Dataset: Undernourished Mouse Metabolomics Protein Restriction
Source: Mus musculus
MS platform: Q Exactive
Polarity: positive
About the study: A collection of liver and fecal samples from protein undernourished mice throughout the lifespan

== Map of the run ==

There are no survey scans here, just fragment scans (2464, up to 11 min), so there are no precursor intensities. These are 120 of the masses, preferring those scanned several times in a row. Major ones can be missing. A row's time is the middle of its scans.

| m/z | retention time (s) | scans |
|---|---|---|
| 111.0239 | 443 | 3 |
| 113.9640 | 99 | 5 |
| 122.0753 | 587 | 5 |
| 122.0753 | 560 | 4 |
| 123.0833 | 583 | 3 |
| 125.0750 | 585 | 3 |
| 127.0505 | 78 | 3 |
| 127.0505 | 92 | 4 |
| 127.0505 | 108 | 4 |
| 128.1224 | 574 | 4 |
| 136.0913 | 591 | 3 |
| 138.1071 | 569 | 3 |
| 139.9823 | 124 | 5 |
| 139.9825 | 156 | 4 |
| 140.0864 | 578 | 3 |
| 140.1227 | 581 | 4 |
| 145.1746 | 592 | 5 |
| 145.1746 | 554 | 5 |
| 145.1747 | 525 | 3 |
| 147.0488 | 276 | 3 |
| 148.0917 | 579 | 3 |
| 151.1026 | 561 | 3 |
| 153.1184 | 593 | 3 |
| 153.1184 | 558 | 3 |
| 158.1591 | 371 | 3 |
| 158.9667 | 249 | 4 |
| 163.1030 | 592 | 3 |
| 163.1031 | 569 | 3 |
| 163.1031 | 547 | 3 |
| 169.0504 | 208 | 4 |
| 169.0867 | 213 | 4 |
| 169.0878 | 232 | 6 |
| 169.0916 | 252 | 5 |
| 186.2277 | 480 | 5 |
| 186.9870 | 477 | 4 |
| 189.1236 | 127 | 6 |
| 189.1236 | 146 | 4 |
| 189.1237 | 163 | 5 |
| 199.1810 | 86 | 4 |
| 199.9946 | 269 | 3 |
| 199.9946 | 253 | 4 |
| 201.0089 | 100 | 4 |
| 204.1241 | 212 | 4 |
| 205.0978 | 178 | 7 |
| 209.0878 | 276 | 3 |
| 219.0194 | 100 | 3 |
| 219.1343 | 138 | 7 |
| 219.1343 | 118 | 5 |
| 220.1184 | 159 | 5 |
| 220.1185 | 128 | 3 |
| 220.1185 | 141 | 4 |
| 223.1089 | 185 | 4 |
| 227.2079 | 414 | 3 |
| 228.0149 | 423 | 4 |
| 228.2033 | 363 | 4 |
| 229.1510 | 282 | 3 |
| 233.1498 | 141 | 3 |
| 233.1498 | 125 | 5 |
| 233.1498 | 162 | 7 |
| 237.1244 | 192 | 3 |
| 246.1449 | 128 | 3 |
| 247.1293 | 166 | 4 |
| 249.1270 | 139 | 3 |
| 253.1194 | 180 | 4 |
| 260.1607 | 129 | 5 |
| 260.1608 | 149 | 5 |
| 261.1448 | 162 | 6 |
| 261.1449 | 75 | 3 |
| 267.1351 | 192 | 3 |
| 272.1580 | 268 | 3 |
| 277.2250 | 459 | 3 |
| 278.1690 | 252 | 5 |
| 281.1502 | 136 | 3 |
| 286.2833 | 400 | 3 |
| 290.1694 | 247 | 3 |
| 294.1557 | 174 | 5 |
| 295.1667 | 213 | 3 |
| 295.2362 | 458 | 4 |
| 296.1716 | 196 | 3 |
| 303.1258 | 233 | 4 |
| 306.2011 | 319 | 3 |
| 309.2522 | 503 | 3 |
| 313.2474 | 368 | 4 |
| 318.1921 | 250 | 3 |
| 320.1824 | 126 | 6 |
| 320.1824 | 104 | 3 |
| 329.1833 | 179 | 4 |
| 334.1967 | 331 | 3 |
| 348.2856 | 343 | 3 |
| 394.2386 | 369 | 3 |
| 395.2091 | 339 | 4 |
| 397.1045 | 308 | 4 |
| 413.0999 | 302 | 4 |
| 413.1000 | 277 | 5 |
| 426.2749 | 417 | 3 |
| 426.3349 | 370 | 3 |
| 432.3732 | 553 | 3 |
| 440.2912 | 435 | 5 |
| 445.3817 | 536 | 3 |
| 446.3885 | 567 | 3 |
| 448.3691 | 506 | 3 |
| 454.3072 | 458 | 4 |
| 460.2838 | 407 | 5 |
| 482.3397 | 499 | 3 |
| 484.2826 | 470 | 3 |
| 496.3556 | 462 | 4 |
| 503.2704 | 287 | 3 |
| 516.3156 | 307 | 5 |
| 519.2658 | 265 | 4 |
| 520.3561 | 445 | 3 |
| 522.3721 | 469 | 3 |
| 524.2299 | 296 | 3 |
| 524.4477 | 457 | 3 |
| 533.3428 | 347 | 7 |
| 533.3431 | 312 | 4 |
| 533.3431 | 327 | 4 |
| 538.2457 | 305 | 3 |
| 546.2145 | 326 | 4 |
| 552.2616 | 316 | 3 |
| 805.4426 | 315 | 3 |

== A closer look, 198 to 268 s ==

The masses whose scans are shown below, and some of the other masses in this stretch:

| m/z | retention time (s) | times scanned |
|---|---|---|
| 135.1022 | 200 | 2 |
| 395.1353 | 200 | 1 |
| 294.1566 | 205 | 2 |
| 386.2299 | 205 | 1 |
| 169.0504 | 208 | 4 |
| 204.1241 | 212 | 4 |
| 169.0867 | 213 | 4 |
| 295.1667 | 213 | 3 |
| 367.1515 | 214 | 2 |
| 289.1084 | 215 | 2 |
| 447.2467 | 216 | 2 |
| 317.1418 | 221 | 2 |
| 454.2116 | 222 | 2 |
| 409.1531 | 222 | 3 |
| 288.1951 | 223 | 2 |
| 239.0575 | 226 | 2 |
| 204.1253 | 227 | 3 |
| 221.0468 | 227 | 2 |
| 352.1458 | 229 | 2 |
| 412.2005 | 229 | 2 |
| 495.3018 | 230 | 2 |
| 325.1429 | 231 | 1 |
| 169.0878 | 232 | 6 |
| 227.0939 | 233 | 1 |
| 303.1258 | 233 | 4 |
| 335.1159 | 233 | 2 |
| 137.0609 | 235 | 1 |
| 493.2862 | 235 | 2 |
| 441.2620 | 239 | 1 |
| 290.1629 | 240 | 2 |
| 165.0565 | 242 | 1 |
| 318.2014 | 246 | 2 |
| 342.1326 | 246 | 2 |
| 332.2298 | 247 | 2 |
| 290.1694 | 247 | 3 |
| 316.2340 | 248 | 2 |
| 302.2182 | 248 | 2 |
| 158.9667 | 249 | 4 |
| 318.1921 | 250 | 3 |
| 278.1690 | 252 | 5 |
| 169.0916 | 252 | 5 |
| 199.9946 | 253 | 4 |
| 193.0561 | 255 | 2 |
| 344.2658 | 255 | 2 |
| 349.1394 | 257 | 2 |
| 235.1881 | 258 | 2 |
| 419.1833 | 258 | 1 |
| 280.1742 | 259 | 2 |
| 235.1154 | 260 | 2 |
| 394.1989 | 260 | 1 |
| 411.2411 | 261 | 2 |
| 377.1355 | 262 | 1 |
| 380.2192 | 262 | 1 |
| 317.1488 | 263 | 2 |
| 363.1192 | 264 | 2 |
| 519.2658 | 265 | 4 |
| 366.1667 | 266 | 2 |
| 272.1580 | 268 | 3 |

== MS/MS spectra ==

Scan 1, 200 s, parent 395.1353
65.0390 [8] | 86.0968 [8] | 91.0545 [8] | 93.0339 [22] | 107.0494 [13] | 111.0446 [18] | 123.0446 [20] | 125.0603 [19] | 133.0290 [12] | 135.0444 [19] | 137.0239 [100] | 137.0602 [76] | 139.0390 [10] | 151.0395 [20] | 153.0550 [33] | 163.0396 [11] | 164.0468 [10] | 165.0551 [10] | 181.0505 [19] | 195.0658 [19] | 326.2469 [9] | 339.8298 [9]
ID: Likely formula C19H22O9 ([M+H]+, ion C19H23O9+).
Ranked candidates for C19H22O9 [M+H]+: COc1cc(C(O)C(O)CO)ccc1OC(CO)C(=O)c1ccc(O)c(O)c1 (in silico): 12% | COc1cc(C(O)C(CO)Oc2c(O)cc(C(=O)CCO)cc2O)ccc1O: 4% | COc1cc(C(O)C(CO)Oc2c(OC)cc(C(=O)O)cc2OC)ccc1O: 3% | none of these: 81%
Assigned peaks: 65.0390 = C5H5+ | 91.0545 = C7H7+ | 93.0339 = C6H5O+ | 107.0494 = C7H7O+ | 111.0446 = C6H7O2+ | 123.0446 = C7H7O2+ | 125.0603 = C7H9O2+ | 133.0290 = C8H5O2+ | 135.0444 = C8H7O2+ | 137.0239 = C7H5O3+ | 137.0602 = C8H9O2+ | 139.0390 = C7H7O3+ | 151.0395 = C8H7O3+ | 153.0550 = C8H9O3+ | 163.0396 = C9H7O3+ | 165.0551 = C9H9O3+ | 181.0505 = C9H9O4+ | 195.0658 = C10H11O4+

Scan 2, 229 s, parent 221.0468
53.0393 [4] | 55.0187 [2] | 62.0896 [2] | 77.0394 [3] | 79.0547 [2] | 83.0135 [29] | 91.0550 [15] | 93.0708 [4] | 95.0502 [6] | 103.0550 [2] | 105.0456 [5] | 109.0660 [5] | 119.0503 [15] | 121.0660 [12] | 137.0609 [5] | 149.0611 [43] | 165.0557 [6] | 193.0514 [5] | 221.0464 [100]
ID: Best ion formula, uncertain: C11H9O5+. This scan alone may not settle the call.
Assigned peaks: 53.0393 = C4H5+ | 55.0187 = C3H3O+ | 77.0394 = C6H5+ | 83.0135 = C4H3O2+ | 91.0550 = C7H7+ | 103.0550 = C8H7+ | 119.0503 = C8H7O+ | 121.0660 = C8H9O+ (C3O4 lost) | 137.0609 = C8H9O2+ (C3O3 lost) | 149.0611 = C9H9O2+ (C2O3 lost) | 165.0557 = C9H9O3+ (C2O2 lost) | 193.0514 = C10H9O4+ (CO lost) | 221.0464 = C11H9O5+ (precursor)

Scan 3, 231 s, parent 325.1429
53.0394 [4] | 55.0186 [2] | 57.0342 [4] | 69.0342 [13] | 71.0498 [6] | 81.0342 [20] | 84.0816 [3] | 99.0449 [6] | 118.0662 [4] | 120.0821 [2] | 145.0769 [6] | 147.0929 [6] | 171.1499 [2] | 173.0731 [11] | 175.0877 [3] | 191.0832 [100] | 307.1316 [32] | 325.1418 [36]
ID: Likely Quinoxalinedione + 2Methyl +, Cc1cc2[nH]c(=O)c(=O)n(CC(O)C(O)C(O)CO)c2cc1C (C15H20N2O6, [M+H]+). Likely class: Diazanaphthalenes.
Ranked candidates for C15H20N2O6 [M+H]+: Quinoxalinedione + 2Methyl +, Cc1cc2[nH]c(=O)c(=O)n(CC(O)C(O)C(O)CO)c2cc1C: 83% | none of these: 17%
Assigned peaks: 53.0394 = C4H5+ | 69.0342 = C4H5O+ | 71.0498 = C4H7O+ | 81.0342 = C5H5O+ | 99.0449 = C5H7O2+ | 118.0662 = C8H8N+ | 145.0769 = C9H9N2+ | 147.0929 = C9H11N2+ | 191.0832 = C10H11N2O2+ (piece *n1c(=O)c(=O)[nH]c2cc(C)c(C)cc21) | 307.1316 = C15H19N2O5+ (H2O lost) | 325.1418 = C15H21N2O6+ (precursor)

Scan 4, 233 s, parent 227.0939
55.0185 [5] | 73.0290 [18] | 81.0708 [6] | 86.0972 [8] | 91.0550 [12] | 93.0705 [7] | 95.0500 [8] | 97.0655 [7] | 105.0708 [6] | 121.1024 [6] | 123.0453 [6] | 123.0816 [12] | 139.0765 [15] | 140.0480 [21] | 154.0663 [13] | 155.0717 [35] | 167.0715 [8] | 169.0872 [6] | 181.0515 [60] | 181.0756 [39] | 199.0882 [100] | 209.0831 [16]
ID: Best ion formula, uncertain: C11H15O5+. This spectrum alone may not be enough to confirm it.

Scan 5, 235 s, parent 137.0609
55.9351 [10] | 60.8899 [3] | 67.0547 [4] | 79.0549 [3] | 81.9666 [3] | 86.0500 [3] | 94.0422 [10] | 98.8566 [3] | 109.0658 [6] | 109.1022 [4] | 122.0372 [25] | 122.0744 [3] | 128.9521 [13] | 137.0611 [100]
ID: Best ion formula, uncertain: C8H9O2+.
Assigned peaks: 67.0547 = C5H7+ (C3H2O2 lost) | 79.0549 = C6H7+ (C2H2O2 lost) | 94.0422 = C6H6O+• | 109.0658 = C7H9O+ (CO lost) | 122.0372 = C7H6O2+• | 137.0611 = C8H9O2+ (precursor)

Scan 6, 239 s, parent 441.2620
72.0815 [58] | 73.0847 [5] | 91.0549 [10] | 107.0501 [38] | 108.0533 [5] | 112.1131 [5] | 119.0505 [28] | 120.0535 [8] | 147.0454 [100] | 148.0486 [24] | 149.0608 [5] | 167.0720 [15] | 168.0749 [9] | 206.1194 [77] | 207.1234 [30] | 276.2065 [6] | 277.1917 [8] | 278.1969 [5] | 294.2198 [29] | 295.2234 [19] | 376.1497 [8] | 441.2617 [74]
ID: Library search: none. Candidate ion formulas, none certain: C22H37N2O7+, score 0.49. Fragments with one fitting formula: 107.0501 C7H7O+, 91.0549 C7H7+, 72.0815 C4H10N+.

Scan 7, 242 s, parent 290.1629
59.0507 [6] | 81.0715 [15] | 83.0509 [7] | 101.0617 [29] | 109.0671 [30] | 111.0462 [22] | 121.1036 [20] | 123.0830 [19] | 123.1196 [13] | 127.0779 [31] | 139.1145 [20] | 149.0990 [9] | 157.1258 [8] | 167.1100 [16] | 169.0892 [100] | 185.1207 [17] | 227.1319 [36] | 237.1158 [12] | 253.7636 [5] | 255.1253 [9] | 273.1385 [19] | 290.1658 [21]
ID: The ion is C13H24NO6+. This scan alone may not settle the call. Much of the strong signal is not assigned to this ion.

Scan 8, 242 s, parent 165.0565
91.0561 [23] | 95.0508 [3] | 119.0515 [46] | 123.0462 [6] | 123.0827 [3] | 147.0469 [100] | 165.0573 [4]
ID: Best ion formula, uncertain: C9H9O3+. This scan alone may not settle the call.

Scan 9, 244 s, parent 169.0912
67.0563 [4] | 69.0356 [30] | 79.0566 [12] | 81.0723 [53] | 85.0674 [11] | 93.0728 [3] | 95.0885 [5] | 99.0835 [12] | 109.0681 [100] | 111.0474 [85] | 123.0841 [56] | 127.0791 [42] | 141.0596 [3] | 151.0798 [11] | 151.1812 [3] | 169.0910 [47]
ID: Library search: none. Formula: undetermined. Losses from the precursor: H2O to 151.0798, C2H2O to 127.0791.

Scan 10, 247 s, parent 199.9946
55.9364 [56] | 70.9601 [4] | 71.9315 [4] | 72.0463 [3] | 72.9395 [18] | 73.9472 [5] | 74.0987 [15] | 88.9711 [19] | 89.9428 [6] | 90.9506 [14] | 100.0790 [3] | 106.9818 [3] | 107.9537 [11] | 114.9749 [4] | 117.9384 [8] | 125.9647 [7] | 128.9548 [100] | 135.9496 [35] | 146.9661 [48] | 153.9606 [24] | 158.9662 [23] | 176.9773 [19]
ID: Reads as inorganic or metal-containing ion.

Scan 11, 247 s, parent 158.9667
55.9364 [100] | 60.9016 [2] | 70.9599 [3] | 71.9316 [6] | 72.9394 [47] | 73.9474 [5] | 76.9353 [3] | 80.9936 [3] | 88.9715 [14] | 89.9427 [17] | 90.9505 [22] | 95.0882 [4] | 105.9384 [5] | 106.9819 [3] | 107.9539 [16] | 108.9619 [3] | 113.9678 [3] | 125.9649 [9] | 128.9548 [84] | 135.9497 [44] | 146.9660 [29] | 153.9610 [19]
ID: Reads as salt cluster ion.

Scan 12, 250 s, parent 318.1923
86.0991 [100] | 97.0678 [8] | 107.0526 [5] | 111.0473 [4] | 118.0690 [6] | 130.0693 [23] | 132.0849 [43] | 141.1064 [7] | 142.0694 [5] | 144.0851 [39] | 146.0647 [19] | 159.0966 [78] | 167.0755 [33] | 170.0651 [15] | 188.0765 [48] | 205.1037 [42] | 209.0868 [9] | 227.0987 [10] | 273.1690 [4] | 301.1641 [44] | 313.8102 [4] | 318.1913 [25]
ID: Best ion formula, uncertain: C15H28NO6+. This spectrum alone may not be enough to confirm it. Much of the strong signal is not assigned to this ion.

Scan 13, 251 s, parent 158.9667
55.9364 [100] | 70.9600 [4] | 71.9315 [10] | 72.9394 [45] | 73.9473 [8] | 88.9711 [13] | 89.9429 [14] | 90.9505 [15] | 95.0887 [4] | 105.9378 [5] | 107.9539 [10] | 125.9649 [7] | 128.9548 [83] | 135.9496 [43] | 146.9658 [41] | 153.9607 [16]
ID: Reads as salt cluster ion.

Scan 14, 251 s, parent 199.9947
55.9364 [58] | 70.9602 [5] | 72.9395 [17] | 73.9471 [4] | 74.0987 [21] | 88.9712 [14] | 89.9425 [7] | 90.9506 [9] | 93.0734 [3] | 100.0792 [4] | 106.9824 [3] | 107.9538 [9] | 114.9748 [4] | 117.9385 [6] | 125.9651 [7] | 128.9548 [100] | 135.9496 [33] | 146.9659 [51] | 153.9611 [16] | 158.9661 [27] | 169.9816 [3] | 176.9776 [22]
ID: Reads as inorganic or metal-containing ion.

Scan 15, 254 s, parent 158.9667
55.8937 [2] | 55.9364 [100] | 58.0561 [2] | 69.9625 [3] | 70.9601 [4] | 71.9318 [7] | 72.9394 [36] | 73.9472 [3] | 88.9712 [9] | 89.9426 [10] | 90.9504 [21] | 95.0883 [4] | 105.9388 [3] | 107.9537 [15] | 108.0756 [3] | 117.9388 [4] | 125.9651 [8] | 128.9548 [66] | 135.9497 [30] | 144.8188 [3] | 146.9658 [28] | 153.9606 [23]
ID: Reads as salt cluster ion.

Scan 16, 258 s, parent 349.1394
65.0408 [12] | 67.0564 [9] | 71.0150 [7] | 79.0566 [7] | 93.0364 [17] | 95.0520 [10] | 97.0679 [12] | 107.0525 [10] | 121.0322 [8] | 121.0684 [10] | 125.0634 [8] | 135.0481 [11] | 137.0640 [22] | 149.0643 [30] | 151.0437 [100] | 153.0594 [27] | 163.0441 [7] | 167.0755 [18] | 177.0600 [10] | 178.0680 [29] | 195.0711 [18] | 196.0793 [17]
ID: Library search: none. Candidate ion formulas, none certain: C18H19F2N2O3+, score 0.68. Top candidate: [M+H]+ of C18H18F2N2O3. Assuming C18H19F2N2O3+: assigned product ions: 196.0793 C7H12F2NO3+, 79.0566 C3H8FO+, 65.0408 C2H6FO+.

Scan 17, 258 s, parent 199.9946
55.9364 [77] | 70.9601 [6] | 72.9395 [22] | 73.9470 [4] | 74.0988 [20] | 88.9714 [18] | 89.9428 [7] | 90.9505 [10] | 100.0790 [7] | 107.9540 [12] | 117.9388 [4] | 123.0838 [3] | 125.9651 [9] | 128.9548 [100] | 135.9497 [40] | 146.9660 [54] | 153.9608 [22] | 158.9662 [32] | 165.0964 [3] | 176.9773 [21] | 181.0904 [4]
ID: Reads as inorganic or metal-containing ion.

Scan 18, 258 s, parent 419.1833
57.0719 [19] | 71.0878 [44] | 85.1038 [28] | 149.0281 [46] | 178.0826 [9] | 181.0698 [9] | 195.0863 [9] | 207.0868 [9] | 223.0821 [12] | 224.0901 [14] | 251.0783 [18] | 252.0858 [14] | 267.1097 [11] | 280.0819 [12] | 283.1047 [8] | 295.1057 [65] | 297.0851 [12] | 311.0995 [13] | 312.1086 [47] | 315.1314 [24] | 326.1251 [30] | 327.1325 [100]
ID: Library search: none. Candidate ion formulas, none certain: C22H28FN2O3S+, score 0.90. Top candidate: [M+H]+ of C22H27FN2O3S. Assuming C22H28FN2O3S+: fragments: 327.1325 C19H20FN2S+, 315.1314 C21H16FN2+, 312.1086 C15H19FNO3S+, 280.0819 C14H15FNO2S+, 224.0901 C12H15FNS+, 207.0868 C9H16FO2S+, 195.0863 C8H16FO2S+, 149.0281 C5H9O3S+.

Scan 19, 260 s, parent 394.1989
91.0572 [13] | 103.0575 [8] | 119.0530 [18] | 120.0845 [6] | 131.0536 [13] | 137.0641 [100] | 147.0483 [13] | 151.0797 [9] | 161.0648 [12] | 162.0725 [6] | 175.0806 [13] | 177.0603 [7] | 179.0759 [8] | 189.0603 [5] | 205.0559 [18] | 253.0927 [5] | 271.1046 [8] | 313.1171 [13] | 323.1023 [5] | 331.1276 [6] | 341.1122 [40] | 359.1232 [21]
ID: The ion is C19H28N3O6+. This scan alone may not settle the call. Much of the strong signal is not assigned to this ion.

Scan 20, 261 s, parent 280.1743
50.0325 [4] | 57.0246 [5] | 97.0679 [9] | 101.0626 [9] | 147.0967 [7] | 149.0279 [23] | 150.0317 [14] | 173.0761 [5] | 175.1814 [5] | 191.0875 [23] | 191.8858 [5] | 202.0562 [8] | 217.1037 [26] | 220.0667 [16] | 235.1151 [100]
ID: Best ion formula, uncertain: C15H23N2O3+. The selected precursor is its M+1 isotope peak.

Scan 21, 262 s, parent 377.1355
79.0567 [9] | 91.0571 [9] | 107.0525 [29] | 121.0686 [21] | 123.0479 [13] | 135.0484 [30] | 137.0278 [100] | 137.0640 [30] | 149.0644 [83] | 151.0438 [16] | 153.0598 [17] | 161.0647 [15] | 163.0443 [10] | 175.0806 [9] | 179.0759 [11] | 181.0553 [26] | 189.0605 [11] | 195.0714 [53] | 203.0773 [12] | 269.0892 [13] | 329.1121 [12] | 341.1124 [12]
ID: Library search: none. Candidate ion formulas, none certain: C19H22FN2O3S+, score 0.54. Top candidate: [M+H]+ of C19H21FN2O3S. Assuming C19H22FN2O3S+: assigned product ions: 341.1124 C19H18FN2OS+, 329.1121 C18H18FN2OS+, 151.0438 C5H11O3S+, 149.0644 C6H13O2S+, 137.0640 C5H13O2S+, 137.0278 C4H9O3S+, 135.0484 C5H11O2S+, 123.0479 C4H11O2S+, 121.0686 C5H13OS+, 107.0525 C4H11OS+, 91.0571 C4H11S+. Losses from the precursor: 2 H2O to 341.1124.

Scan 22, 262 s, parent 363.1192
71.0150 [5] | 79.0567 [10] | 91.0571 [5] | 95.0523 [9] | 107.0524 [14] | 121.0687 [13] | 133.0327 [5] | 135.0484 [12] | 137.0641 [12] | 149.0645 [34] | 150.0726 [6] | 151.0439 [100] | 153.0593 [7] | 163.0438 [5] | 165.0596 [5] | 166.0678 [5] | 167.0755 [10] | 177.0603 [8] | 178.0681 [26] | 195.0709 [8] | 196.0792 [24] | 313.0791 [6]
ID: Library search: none. Candidate ion formulas, none certain: C18H20FN2O3S+, score 0.73. Top candidate: [M+H]+ of C18H19FN2O3S. Assuming C18H20FN2O3S+: peaks explained: 196.0792 C10H14NOS+, 178.0681 C10H12NS+, 166.0678 C9H9FNO+, 165.0596 C6H13O3S+, 163.0438 C6H11O3S+, 153.0593 C5H13O3S+, 150.0726 C9H9FN+, 149.0645 C6H13O2S+, 137.0641 C5H13O2S+, 135.0484 C5H11O2S+, 133.0327 C5H9O2S+, 121.0687 C5H13OS+, 107.0524 C4H11OS+, 91.0571 C4H11S+.

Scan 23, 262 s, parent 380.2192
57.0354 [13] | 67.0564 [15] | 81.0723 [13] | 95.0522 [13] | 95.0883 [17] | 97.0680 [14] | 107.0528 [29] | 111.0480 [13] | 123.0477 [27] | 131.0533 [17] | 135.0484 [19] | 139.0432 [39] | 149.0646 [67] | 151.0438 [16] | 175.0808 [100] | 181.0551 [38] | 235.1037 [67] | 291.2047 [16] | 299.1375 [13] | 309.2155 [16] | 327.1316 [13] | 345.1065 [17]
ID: Best ion formula, uncertain: C19H30N3O5+. This scan alone may not settle the call. Much of the strong signal is not assigned to this ion.

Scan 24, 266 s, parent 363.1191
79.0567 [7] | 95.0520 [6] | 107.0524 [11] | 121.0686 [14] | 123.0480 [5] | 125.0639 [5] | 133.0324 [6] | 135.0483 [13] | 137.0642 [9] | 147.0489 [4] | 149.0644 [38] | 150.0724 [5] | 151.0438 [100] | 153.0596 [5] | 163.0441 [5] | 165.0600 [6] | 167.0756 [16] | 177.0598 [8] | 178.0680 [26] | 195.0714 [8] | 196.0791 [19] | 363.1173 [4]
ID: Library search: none. Candidate ion formulas, none certain: C18H20FN2O3S+, score 0.71. Top candidate: [M+H]+ of C18H19FN2O3S. Assuming C18H20FN2O3S+: fragment formulas: 196.0791 C10H14NOS+, 151.0438 C5H11O3S+, 150.0724 C9H9FN+, 149.0644 C6H13O2S+, 147.0489 C6H11O2S+, 137.0642 C5H13O2S+, 135.0483 C5H11O2S+, 133.0324 C5H9O2S+, 123.0480 C4H11O2S+, 121.0686 C5H13OS+, 107.0524 C4H11OS+, 79.0567 C3H8FO+.

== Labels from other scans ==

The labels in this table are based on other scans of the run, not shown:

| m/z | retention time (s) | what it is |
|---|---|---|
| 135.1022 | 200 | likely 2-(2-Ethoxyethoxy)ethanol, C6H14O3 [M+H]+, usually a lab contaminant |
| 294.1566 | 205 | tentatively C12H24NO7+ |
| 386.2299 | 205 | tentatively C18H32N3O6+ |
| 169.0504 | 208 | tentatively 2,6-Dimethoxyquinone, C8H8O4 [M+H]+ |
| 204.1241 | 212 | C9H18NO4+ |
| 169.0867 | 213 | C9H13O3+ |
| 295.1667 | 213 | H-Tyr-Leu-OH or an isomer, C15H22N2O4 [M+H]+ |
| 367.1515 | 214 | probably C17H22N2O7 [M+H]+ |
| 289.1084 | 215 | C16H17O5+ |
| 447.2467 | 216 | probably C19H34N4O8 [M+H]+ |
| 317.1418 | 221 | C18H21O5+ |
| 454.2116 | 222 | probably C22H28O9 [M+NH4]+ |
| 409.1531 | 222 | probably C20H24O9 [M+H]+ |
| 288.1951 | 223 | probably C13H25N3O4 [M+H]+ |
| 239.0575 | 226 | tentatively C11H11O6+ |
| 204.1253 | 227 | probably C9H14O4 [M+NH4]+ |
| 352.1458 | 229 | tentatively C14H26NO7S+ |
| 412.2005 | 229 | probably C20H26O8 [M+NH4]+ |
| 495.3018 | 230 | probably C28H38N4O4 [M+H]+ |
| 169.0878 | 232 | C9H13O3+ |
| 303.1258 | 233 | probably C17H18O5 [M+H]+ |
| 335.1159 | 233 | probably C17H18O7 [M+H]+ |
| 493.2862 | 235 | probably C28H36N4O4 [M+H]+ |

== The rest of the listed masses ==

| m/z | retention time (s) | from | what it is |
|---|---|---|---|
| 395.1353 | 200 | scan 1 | probably C19H22O9 [M+H]+ |
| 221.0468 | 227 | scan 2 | tentatively C11H9O5+ |
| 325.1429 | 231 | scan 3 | likely Quinoxalinedione + 2Methyl +, C15H20N2O6 [M+H]+ |
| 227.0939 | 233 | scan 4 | tentatively C11H15O5+ |
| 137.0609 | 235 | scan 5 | tentatively C8H9O2+ |
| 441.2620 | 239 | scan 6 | not assigned |
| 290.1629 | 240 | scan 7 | probably C13H24NO6+ (the spectrum may be mixed) |
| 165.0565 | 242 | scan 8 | tentatively C9H9O3+ |
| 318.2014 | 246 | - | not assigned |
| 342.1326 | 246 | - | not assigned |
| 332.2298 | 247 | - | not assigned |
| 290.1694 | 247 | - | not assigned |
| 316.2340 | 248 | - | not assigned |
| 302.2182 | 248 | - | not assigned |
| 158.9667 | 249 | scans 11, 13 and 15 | probably a salt cluster ion |
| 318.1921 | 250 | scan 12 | tentatively C15H28NO6+ (the spectrum may be mixed) |
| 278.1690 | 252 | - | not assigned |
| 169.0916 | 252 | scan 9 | not assigned |
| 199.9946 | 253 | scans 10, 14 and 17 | probably an inorganic or metal-containing ion |
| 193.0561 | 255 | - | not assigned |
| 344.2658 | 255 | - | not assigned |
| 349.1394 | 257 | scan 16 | not assigned |
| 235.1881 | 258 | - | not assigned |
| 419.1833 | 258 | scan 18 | not assigned |
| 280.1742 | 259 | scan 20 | perhaps an isotope peak of C15H23N2O3+ |
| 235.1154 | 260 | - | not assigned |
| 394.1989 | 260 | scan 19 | probably C19H28N3O6+ (the spectrum may be mixed) |
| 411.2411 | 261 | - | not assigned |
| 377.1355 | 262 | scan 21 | not assigned |
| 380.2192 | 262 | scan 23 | tentatively C19H30N3O5+ (the spectrum may be mixed) |
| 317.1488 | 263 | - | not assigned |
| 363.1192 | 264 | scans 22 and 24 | not assigned |
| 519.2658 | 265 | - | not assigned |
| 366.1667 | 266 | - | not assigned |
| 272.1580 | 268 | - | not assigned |